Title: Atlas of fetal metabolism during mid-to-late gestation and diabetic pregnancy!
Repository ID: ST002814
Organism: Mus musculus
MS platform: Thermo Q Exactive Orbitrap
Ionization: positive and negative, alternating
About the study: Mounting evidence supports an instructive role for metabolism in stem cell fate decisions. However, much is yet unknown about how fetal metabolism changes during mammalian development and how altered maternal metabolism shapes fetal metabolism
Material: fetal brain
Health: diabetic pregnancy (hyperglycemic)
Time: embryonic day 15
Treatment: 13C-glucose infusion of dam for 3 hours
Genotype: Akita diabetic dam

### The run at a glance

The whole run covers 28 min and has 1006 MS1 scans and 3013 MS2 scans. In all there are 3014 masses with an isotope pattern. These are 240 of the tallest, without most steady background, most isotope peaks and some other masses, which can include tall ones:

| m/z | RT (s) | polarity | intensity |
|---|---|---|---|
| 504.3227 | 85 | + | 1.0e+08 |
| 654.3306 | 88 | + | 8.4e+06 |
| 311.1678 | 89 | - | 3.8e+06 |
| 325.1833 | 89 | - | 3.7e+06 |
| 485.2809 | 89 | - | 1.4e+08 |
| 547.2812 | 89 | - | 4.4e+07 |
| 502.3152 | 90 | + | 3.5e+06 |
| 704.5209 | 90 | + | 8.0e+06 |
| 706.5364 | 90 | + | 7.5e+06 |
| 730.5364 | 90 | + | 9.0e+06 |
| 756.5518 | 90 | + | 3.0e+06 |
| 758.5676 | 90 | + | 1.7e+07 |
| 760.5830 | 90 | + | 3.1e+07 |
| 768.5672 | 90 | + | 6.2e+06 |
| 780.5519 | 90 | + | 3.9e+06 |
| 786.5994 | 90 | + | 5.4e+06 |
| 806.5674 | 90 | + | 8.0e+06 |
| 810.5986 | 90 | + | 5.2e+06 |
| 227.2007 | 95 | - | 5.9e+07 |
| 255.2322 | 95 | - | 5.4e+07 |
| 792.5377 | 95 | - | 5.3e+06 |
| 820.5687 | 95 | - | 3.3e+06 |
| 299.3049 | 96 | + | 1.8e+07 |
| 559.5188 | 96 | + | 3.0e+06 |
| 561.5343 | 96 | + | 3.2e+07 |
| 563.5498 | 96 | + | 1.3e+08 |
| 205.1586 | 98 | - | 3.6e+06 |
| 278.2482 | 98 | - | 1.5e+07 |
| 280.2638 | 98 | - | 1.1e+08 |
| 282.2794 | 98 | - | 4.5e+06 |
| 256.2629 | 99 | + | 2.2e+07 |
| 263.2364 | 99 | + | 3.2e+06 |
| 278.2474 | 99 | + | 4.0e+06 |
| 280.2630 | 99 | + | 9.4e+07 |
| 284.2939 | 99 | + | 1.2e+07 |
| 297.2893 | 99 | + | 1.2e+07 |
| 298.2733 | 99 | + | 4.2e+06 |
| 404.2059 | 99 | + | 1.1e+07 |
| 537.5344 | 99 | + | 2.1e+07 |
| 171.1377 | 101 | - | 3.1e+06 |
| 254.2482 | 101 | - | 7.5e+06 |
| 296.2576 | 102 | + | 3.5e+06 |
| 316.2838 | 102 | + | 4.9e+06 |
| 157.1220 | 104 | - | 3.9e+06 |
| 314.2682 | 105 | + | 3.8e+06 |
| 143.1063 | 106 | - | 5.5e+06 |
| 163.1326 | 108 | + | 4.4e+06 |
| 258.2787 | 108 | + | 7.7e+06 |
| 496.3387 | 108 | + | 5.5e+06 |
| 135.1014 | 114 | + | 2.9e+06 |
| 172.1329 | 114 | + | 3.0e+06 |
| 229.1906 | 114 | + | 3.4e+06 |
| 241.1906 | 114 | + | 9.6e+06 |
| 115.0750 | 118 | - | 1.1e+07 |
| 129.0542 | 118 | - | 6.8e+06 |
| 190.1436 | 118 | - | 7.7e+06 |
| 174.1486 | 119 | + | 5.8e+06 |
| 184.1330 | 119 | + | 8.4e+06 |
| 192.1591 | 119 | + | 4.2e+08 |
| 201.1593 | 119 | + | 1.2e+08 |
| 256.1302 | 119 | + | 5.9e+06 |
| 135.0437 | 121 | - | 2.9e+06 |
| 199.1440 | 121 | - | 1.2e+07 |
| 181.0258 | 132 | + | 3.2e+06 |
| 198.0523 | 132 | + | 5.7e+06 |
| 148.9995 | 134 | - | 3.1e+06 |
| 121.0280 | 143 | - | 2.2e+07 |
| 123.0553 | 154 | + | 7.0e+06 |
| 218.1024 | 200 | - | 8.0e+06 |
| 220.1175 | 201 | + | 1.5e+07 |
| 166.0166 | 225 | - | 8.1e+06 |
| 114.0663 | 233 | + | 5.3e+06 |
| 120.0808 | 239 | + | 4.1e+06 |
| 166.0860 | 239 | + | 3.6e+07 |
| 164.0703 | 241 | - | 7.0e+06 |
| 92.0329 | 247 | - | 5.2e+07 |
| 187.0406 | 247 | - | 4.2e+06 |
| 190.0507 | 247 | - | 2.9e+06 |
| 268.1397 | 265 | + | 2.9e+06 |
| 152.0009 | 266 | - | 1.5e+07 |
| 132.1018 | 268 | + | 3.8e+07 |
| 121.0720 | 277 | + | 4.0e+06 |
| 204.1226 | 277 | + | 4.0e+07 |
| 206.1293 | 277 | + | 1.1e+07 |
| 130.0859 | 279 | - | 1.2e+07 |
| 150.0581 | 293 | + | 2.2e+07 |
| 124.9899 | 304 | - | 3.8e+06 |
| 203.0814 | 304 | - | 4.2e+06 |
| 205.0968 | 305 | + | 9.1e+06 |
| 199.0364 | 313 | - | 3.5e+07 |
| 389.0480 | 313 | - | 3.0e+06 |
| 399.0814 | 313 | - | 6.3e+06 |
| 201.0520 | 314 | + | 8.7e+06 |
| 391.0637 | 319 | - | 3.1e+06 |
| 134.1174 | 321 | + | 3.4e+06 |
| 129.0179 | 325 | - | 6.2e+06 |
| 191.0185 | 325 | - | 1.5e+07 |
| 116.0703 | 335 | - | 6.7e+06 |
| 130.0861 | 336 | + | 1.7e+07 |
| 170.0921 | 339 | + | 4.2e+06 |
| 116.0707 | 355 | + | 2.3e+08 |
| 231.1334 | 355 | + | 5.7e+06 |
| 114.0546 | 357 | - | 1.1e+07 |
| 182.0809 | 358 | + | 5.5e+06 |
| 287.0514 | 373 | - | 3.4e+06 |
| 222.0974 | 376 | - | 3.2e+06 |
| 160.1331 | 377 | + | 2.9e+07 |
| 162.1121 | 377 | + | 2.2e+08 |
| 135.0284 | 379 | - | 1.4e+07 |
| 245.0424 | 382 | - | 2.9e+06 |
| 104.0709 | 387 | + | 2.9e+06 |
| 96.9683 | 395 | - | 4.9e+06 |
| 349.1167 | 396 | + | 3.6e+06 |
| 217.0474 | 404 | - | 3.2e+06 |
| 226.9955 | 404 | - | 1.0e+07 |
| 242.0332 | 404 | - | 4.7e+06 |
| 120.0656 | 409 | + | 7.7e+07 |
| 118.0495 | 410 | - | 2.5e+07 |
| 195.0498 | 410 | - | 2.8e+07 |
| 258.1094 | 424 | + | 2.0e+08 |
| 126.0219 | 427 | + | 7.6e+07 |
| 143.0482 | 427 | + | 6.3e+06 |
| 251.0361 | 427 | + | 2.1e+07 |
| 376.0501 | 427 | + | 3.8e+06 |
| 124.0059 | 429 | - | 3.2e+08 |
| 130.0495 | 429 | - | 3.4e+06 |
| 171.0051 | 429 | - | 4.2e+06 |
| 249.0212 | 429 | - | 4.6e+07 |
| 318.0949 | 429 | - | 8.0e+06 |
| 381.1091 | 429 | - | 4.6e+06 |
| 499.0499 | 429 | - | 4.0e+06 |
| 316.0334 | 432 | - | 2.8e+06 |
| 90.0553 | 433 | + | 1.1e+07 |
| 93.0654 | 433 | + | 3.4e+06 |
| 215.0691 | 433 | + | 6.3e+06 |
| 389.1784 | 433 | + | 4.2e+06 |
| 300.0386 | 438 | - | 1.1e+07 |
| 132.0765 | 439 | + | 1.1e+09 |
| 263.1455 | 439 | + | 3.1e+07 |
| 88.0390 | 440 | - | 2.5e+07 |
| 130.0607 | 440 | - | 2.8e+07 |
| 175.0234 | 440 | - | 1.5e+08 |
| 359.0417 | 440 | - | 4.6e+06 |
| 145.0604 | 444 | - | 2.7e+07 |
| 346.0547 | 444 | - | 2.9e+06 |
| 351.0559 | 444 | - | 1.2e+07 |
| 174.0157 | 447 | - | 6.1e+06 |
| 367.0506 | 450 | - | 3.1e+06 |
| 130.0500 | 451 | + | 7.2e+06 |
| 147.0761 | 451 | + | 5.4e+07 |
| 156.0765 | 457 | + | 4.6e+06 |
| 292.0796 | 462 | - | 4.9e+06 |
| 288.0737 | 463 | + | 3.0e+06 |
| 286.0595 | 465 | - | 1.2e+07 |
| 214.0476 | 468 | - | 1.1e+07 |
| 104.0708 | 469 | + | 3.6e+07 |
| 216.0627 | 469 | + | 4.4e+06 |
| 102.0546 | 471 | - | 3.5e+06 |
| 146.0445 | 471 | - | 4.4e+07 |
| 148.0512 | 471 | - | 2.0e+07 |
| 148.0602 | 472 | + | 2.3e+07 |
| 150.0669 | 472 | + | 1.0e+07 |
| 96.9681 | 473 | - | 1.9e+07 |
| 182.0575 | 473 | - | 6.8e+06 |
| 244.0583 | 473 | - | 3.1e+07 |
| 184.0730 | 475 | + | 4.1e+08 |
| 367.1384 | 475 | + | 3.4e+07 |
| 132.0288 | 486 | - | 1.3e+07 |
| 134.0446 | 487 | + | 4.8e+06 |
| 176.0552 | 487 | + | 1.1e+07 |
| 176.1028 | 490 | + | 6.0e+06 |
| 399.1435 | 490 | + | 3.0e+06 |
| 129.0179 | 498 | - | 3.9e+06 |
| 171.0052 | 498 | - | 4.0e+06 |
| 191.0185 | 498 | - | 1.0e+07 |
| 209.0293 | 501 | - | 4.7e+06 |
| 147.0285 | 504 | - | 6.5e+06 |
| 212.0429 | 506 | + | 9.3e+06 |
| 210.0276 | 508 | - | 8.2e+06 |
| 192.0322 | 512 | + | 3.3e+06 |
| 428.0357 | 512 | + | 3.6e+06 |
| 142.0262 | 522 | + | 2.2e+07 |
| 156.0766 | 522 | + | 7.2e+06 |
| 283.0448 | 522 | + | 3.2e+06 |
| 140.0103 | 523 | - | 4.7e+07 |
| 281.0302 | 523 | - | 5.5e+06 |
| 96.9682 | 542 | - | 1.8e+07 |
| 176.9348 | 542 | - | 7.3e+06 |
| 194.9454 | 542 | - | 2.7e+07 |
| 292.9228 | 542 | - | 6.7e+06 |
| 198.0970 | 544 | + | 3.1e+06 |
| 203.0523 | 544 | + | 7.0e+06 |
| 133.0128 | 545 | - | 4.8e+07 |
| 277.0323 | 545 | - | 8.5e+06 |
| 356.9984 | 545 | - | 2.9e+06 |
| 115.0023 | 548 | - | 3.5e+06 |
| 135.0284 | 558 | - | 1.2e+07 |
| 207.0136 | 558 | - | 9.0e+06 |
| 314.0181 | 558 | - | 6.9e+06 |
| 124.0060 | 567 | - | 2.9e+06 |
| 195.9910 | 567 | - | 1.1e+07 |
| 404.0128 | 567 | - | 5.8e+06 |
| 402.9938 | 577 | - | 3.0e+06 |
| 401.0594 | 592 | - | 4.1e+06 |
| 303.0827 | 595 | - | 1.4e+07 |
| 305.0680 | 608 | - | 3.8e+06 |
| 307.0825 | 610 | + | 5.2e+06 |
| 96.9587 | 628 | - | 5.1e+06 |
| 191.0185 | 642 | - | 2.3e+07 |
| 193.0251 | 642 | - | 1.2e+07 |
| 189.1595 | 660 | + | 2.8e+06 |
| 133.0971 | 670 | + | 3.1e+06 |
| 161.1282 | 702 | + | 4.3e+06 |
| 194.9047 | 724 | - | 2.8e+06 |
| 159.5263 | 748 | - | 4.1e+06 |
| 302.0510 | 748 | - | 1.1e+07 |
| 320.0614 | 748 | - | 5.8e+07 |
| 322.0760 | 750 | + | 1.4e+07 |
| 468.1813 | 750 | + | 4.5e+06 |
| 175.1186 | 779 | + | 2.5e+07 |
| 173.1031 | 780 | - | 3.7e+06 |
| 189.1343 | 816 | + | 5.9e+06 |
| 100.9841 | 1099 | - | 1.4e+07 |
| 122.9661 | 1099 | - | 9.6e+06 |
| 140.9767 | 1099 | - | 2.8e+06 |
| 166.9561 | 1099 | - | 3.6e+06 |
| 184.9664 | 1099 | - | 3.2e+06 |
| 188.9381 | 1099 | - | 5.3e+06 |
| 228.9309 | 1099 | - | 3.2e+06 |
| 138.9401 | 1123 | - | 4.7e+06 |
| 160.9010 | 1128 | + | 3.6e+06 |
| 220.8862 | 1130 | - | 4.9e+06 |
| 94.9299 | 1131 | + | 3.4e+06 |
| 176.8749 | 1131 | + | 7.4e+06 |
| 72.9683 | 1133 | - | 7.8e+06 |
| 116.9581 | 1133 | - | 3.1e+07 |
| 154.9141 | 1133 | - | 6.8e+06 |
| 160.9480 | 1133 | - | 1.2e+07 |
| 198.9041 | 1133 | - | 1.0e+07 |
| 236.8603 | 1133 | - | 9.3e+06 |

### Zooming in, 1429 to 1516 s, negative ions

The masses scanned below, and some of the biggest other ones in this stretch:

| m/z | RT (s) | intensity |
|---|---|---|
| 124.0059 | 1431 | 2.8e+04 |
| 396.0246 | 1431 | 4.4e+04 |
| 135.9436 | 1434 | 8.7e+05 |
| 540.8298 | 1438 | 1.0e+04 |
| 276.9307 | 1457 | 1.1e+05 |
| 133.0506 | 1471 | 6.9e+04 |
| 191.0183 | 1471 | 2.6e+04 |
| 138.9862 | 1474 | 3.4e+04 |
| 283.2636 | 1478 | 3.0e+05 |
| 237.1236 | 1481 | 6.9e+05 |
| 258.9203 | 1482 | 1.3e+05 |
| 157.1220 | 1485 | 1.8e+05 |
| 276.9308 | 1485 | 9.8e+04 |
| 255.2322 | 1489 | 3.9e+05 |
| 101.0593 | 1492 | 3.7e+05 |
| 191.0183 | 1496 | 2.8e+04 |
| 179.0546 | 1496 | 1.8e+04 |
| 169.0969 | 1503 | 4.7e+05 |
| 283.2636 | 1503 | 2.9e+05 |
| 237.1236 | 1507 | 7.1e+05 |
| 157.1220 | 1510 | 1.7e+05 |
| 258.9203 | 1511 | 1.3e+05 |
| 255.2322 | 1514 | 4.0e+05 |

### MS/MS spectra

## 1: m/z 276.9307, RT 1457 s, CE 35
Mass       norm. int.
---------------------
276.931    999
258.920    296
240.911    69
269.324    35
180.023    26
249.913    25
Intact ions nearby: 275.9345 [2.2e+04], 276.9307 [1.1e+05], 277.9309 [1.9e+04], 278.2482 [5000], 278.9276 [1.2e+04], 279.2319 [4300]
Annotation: Likely inorganic or metal-containing ion.

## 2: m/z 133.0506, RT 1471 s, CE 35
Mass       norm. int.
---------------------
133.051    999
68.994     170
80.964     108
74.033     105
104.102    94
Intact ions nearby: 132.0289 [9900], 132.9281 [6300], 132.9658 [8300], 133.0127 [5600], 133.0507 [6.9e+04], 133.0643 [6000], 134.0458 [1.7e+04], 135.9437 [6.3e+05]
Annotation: Tentative composition C5H9O4-.

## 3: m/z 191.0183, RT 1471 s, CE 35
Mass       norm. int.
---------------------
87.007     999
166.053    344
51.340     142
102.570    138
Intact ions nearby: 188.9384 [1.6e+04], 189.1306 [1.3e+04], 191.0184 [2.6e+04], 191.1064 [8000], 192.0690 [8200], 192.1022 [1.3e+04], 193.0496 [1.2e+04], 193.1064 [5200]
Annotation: Tentative composition C6H7O7-. This scan alone may not settle the call.

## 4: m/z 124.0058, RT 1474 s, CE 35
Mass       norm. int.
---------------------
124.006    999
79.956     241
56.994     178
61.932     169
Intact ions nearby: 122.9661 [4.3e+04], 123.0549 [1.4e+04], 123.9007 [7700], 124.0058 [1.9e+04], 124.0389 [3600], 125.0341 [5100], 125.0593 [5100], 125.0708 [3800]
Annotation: Likely inorganic or metal-containing ion. This scan alone may not settle the call.

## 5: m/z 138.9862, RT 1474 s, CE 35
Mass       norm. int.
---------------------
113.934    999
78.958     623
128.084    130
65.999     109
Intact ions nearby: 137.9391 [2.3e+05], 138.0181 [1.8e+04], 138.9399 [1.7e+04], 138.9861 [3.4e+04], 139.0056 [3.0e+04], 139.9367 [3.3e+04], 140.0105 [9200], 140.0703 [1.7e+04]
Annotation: Likely inorganic or metal-containing ion. The spectrum may be mixed.

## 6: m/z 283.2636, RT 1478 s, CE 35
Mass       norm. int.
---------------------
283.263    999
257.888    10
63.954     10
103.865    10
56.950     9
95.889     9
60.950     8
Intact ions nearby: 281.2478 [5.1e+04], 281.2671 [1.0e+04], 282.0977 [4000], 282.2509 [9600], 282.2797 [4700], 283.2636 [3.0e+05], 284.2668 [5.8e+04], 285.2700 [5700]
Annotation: Tentative composition C18H35O2-.

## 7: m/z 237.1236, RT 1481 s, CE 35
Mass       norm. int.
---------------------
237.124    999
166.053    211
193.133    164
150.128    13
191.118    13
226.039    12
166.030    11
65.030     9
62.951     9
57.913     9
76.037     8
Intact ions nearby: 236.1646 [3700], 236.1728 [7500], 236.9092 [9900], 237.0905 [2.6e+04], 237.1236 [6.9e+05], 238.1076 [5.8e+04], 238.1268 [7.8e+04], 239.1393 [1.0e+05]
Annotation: Tentative composition C12H17N2O3-.

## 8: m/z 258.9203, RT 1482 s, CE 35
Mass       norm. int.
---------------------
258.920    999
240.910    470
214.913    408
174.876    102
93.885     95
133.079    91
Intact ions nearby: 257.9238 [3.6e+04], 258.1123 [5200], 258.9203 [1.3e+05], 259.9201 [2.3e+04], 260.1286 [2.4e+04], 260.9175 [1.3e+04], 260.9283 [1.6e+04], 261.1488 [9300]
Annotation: Likely inorganic or metal-containing ion.

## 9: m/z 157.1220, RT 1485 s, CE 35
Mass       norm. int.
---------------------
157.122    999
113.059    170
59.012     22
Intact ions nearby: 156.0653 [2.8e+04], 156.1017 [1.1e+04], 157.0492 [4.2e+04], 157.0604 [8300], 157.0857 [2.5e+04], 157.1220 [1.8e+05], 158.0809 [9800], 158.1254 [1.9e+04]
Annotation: Ion formula C9H17O2-; adduct and structure open. This scan alone may not settle the call.

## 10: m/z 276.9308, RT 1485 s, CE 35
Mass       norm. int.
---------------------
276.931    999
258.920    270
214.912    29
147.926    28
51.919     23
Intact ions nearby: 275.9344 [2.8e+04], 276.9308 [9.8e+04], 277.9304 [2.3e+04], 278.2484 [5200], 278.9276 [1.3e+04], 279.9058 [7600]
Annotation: Likely inorganic or metal-containing ion.

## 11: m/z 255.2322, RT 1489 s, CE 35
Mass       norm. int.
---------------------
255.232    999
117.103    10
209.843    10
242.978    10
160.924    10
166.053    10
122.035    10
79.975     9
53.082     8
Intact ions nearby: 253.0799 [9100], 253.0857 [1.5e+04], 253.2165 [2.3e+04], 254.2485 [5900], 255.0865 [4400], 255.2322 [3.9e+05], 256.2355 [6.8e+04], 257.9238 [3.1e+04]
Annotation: Tentative composition C16H31O2-.

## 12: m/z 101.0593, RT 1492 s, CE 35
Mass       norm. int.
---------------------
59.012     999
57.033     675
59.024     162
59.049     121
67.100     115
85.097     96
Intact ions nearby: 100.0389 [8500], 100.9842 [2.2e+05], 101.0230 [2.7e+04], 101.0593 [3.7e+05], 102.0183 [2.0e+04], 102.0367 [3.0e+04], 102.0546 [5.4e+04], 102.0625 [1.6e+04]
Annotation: Losses from the precursor: C2H2O to 59.049, C3H6 to 59.012. No confident formula. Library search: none.

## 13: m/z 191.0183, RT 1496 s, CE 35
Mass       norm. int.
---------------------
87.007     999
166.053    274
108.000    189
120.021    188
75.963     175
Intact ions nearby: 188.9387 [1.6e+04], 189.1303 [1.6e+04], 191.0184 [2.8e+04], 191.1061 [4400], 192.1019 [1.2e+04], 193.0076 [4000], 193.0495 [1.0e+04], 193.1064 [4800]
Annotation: Ion formula C6H7O7-; adduct and structure open. This scan alone may not settle the call.

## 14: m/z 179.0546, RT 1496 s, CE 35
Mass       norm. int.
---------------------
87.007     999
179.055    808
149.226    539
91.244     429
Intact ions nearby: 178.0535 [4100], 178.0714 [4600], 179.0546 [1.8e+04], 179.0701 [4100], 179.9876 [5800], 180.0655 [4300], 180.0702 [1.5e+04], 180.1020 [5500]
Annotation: Tentative composition C6H11O6-. This scan alone may not settle the call. Much of the strong signal is not assigned to this ion.

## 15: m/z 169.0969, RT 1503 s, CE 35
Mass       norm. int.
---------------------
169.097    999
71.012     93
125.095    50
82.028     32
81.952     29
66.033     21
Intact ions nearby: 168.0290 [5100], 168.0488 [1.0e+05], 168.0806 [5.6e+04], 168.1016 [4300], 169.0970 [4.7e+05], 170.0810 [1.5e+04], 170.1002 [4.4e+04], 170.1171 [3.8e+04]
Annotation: Ion formula C8H13N2O2-; adduct and structure open. This scan alone may not settle the call.

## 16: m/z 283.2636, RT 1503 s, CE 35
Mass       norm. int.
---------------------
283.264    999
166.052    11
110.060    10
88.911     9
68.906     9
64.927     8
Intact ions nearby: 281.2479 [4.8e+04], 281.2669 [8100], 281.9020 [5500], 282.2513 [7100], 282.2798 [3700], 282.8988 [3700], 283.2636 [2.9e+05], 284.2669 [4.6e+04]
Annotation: Ion formula C18H35O2-; adduct and structure open.

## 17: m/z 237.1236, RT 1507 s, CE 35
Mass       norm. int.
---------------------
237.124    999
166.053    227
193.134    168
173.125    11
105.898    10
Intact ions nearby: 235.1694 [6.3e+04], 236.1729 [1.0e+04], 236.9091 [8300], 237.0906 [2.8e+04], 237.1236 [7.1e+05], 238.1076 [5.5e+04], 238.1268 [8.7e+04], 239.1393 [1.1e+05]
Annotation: Tentative composition C12H17N2O3-.

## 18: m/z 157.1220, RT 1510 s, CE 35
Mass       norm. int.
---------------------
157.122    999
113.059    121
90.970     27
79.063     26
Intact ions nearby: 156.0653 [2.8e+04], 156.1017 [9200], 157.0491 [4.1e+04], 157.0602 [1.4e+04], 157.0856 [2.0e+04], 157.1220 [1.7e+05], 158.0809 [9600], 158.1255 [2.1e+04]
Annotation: Tentative composition C9H17O2-. This scan alone may not settle the call.

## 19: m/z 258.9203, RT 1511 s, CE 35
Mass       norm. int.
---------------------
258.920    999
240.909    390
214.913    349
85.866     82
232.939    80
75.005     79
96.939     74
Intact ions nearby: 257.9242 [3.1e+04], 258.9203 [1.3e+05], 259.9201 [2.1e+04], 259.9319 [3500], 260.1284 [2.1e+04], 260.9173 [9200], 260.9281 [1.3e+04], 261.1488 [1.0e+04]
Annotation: Likely inorganic or metal-containing ion.

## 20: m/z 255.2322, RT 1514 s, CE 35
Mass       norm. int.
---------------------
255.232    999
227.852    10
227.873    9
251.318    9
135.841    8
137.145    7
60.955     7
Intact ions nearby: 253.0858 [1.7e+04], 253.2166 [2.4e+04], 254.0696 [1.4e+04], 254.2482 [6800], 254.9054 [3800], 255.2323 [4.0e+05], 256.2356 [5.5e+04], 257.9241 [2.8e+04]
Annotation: Tentative composition C16H31O2-.

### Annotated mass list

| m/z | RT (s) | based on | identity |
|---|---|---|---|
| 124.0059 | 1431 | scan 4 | probably an inorganic or metal-containing ion |
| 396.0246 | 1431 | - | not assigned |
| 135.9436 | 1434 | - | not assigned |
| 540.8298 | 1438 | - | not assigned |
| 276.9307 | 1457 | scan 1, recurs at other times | probably an inorganic or metal-containing ion (perhaps background, or a peak's tail) |
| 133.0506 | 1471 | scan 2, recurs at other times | tentatively C5H9O4- (perhaps background, or a peak's tail) |
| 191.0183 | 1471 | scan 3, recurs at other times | tentatively C6H7O7- (perhaps background, or a peak's tail) |
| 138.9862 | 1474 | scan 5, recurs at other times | probably an inorganic or metal-containing ion (perhaps background, or a peak's tail) |
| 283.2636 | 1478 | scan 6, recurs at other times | tentatively C18H35O2- (perhaps background, or a peak's tail) |
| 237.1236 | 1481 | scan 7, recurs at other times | tentatively C12H17N2O3- (perhaps background, or a peak's tail) |
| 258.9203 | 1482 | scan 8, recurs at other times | probably an inorganic or metal-containing ion (perhaps background, or a peak's tail) |
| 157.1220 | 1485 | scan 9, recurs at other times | probably C9H17O2- (perhaps background, or a peak's tail) |
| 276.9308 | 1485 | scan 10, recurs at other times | probably an inorganic or metal-containing ion (perhaps background, or a peak's tail) |
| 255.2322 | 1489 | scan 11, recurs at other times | tentatively C16H31O2- (perhaps background, or a peak's tail) |
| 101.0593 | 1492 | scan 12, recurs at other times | not assigned (perhaps background, or a peak's tail) |
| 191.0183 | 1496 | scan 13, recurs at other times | probably C6H7O7- (perhaps background, or a peak's tail) |
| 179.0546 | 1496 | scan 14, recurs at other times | tentatively C6H11O6- (the spectrum may be mixed) (perhaps background, or a peak's tail) |
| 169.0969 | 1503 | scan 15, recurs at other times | probably C8H13N2O2- (perhaps background, or a peak's tail) |
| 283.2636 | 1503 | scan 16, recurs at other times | probably C18H35O2- (perhaps background, or a peak's tail) |
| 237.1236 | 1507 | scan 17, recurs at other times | tentatively C12H17N2O3- (perhaps background, or a peak's tail) |
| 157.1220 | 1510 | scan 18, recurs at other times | tentatively C9H17O2- (perhaps background, or a peak's tail) |
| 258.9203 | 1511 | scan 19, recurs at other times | probably an inorganic or metal-containing ion (perhaps background, or a peak's tail) |
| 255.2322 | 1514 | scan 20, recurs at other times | tentatively C16H31O2- (perhaps background, or a peak's tail) |